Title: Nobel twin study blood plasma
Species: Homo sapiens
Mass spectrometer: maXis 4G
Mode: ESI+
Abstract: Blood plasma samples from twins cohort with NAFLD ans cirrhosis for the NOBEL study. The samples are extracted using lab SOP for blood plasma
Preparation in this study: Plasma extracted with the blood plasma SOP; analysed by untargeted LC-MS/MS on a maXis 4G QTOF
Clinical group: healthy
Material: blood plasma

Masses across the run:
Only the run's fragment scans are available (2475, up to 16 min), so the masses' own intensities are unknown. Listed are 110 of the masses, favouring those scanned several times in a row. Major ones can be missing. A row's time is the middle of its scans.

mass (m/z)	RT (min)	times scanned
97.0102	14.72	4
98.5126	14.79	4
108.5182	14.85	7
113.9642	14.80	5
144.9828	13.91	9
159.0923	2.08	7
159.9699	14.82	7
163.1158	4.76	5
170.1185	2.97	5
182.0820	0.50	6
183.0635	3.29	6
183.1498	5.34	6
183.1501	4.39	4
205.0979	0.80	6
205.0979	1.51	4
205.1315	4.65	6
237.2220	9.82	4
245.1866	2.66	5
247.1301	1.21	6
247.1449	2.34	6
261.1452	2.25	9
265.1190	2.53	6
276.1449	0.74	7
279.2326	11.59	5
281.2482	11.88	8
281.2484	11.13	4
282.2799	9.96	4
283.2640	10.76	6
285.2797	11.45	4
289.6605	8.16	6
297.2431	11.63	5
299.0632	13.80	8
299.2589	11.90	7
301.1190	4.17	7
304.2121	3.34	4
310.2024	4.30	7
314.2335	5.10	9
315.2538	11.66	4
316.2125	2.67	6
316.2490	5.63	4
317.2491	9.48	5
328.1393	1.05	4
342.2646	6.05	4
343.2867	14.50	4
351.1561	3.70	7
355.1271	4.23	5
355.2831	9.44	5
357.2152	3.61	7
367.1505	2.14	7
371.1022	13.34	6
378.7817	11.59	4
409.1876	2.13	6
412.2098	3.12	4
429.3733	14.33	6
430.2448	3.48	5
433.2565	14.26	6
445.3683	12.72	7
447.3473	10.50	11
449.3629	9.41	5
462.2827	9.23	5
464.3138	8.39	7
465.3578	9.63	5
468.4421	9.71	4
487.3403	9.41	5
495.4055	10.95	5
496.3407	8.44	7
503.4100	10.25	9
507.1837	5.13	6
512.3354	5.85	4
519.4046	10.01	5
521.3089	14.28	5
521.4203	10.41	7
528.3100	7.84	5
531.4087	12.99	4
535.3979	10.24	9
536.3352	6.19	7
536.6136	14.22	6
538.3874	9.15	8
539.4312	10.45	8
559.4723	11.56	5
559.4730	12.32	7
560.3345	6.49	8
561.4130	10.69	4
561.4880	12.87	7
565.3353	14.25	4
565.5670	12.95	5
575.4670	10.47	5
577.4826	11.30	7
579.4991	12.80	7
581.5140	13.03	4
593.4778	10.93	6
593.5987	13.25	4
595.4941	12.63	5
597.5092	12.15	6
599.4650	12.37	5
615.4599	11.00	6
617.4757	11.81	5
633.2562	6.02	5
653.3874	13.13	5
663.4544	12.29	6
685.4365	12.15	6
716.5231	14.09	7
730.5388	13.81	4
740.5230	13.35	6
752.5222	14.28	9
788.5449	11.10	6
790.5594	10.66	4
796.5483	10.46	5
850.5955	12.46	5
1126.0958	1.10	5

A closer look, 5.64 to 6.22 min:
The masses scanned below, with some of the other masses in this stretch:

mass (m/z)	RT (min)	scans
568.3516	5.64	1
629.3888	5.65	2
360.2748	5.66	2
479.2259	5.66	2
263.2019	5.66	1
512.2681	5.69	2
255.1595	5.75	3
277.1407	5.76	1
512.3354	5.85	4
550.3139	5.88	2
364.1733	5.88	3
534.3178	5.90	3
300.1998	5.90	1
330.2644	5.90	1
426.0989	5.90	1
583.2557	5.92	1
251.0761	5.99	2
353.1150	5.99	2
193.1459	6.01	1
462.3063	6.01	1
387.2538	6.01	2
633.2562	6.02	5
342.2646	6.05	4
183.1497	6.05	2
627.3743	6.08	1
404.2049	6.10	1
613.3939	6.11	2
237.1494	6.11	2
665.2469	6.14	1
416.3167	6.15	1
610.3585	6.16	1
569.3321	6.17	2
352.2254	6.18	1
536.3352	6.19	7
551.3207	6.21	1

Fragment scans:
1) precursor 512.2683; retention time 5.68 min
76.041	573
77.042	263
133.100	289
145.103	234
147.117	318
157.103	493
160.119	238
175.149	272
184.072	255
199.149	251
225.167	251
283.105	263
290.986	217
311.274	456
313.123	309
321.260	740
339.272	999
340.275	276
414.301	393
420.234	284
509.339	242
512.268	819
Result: Tentative composition C26H42NO7S+. Class: Steroids and steroid derivatives.
Chance of each structure: CC(CCC(=O)NCC(=O)O)C1CCC2C3CC=C4CC(OS(=O)(=O)O)CCC4(C)C3CCC12C as [M+H]+ (0.10) | CC(CCC(=O)NCC(=O)O)C1CCC2C3C(O)CC4CC(OS(=O)(=O)O)CCC4(C)C3CCC12C as [M+H-H2O]+ (0.07) | glycodeoxycholic acid 3-sulfate, CC(CCC(=O)NCC(=O)O)C1CCC2C3CCC4CC(OS(=O)(=O)O)CCC4(C)C3CC(O)C12C as [M+H-H2O]+ (0.04) | other (0.79)

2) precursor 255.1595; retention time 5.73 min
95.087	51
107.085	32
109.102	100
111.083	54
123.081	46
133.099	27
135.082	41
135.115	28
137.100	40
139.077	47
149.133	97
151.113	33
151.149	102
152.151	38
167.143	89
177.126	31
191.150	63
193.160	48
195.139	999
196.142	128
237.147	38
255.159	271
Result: Ion C14H23O4+, likely [M+H]+ of C14H22O4; structure open.

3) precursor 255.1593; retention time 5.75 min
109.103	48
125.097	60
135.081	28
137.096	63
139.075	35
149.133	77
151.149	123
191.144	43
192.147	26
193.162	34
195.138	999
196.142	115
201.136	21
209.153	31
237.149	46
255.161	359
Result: Ion C14H23O4+, likely [M+H]+ of C14H22O4; structure open.

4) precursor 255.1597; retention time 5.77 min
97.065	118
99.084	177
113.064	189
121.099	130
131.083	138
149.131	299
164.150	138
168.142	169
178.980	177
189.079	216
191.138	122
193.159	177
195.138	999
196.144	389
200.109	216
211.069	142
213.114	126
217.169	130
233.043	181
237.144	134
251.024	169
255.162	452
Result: Fragments: 195.138 C12H19O2+, 193.159 C13H21O+. Tentative composition C14H23O4+. Much of the strong signal is not assigned to this ion.

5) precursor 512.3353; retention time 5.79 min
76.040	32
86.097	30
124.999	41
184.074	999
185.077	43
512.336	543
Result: Tentatively the lipid LPC 16:0;O (C24H50NO8P, [M+H]+).

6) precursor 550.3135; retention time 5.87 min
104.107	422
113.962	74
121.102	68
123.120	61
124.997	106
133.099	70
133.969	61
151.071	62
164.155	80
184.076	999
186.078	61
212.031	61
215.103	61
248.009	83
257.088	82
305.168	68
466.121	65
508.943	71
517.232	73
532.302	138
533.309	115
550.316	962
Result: Fragment formulas: 184.076 C12H10NO+, 121.102 C9H13+, 104.107 C5H14NO+. The ion is C26H49NO9P+. Class: Glycerophospholipids.

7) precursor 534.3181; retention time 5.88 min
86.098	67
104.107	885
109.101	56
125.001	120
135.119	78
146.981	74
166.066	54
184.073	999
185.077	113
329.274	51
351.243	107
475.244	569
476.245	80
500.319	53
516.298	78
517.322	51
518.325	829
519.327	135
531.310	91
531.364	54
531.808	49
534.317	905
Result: Appears at about the same time as scan 5, and together they fit one molecule, C24H50NO8P, as [M+H]+ there and [M+Na]+ here. Going by this scan only: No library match. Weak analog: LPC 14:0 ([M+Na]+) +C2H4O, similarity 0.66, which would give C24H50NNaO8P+. Ranked ion formulas (unconfirmed): C28H44N3O7+, score 0.10. By mass alone: 104.107 C5H14NO+, 86.098 C5H12N+.

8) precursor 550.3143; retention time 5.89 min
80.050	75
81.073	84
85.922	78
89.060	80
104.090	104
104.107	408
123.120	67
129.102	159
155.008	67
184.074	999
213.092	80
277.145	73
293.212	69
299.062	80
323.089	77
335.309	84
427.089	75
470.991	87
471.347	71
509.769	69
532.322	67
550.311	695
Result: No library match. No formula scored well. By mass alone: 104.107 C5H14NO+, 89.060 C4H9O2+, 80.050 C5H6N+.

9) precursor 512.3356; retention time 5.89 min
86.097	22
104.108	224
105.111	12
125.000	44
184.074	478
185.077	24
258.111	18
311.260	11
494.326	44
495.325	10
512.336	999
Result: Tentatively the lipid LPC 16:0;O (C24H50NO8P, [M+H]+).

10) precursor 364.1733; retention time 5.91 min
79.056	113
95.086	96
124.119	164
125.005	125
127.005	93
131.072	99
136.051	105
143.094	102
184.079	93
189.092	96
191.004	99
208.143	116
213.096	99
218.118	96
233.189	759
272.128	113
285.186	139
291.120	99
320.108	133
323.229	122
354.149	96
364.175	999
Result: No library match. No formula scored well. By mass alone: 95.086 C7H11+.

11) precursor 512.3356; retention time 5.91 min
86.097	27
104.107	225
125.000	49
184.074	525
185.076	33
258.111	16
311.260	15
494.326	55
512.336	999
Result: Assigned product ions: 494.326 C24H49NO7P+, 184.074 C5H15NO4P+, 125.000 C2H6O4P+, 104.107 C5H14NO+. Tentatively the lipid LPC 16:0;O (C24H50NO8P, [M+H]+).

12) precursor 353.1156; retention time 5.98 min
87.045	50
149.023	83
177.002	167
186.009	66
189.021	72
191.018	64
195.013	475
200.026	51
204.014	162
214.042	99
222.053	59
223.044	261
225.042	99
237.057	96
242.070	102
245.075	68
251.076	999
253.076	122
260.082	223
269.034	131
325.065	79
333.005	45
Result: Likely calcium adduct ion: CaC16H22N2O3Na+.

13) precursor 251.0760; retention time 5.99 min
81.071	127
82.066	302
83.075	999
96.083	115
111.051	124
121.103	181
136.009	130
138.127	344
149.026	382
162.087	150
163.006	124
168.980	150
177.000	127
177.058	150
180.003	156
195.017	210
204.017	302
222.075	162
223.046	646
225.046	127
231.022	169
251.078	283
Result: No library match. No formula scored well. Precursor loses C2H4 to 223.046. By mass alone: 81.071 C6H9+.

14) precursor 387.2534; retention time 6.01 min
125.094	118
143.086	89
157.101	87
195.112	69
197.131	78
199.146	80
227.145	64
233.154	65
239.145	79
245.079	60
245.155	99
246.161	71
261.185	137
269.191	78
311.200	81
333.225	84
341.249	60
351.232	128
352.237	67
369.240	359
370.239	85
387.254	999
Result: Fragments: 351.232 C24H31O2+, 333.225 C24H29O+, 261.185 C17H25O2+, 245.155 C16H21O2+, 157.101 C12H13+, 143.086 C11H11+. The ion is C24H35O4+.

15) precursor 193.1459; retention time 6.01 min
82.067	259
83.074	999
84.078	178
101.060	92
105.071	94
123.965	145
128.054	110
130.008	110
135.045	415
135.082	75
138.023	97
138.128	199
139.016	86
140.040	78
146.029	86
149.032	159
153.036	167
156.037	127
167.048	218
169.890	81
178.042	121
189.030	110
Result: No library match. No formula scored well. By mass alone: 138.128 C9H16N+.

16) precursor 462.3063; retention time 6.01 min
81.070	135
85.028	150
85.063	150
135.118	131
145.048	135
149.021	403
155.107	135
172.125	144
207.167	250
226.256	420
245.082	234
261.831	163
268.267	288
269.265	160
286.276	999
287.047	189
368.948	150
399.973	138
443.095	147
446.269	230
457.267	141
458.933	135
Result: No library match. No formula scored well. Precursor loses C6H8O6 to 286.276. By mass alone: 135.118 C10H15+, 85.028 C4H5O2+, 81.070 C6H9+.

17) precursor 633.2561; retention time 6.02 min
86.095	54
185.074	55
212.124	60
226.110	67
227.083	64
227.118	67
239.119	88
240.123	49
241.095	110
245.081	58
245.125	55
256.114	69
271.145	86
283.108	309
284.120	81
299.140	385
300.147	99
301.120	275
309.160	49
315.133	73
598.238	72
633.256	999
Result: Tentative composition C33H37N4O9+. The call may need more than this one scan.

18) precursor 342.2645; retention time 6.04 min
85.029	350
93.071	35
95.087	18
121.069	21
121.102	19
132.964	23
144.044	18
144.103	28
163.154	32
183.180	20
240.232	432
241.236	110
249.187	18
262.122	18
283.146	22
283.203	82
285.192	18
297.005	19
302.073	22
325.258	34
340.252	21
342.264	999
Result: Tentative composition C19H36NO4+. Class: Fatty Acyls.

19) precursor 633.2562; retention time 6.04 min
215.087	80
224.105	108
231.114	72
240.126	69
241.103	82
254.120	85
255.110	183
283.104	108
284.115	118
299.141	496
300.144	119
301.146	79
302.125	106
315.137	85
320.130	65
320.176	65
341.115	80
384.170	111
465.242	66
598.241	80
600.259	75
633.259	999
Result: Tentative composition C33H37N4O9+. The call may need more than this one scan.

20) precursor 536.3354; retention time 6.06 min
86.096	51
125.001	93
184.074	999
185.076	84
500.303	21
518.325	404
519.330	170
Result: Ion C26H51NO8P+, likely [M+H]+ of C26H50NO8P; structure open. Class: Glycerophospholipids.

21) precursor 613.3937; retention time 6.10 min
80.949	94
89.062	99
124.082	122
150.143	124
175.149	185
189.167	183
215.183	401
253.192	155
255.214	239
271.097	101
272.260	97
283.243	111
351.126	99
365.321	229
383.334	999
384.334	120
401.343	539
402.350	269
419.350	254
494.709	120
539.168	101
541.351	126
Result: The ion is C33H57O10+. Class: Steroids and steroid derivatives.

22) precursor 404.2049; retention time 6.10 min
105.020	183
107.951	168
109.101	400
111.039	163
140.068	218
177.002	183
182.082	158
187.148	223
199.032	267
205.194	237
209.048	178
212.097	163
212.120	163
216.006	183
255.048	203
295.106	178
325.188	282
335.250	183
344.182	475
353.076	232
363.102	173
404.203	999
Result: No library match. No formula scored well. By mass alone: 109.101 C8H13+.

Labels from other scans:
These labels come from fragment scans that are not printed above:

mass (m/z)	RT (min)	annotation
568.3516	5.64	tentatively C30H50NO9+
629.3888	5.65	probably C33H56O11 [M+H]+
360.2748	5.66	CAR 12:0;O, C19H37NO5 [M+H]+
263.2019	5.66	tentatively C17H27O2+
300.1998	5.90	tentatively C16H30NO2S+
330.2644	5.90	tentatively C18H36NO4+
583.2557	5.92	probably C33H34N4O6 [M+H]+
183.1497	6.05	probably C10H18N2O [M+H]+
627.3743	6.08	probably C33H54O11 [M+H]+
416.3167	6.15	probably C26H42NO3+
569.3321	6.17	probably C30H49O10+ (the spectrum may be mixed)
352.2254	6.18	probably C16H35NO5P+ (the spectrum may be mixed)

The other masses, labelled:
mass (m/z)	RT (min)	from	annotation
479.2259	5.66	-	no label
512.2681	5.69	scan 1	tentatively C26H42NO7S+
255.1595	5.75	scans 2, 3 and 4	probably C14H22O4 [M+H]+
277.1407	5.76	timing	probably [M+Na]+ of the molecule that gives 255.1595 (C14H22O4)
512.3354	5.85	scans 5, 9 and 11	tentatively LPC 16:0;O, C24H50NO8P [M+H]+
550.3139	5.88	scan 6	C26H49NO9P+
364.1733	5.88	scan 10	no label
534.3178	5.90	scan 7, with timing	probably [M+Na]+ of the molecule that gives 512.3354 (tentatively LPC 16:0;O)
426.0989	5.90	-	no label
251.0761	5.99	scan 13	no label
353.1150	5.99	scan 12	probably a calcium adduct ion
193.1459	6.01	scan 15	no label
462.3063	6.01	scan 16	no label
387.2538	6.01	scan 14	probably C24H35O4+
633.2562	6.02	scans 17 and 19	tentatively C33H37N4O9+
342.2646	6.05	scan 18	tentatively C19H36NO4+
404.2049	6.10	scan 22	no label
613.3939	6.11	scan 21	C33H57O10+
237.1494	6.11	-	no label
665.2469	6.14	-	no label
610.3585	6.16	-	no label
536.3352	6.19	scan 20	probably C26H50NO8P [M+H]+
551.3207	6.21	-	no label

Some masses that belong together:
- At 5.75 min, 2 masses probably come from one molecule, C14H22O4: 255.1595 [M+H]+ and 277.1407 [M+Na]+.
- At 5.85 min, 2 masses probably come from one molecule, tentatively LPC 16:0;O (C24H50NO8P): 512.3354 [M+H]+ and 534.3178 [M+Na]+.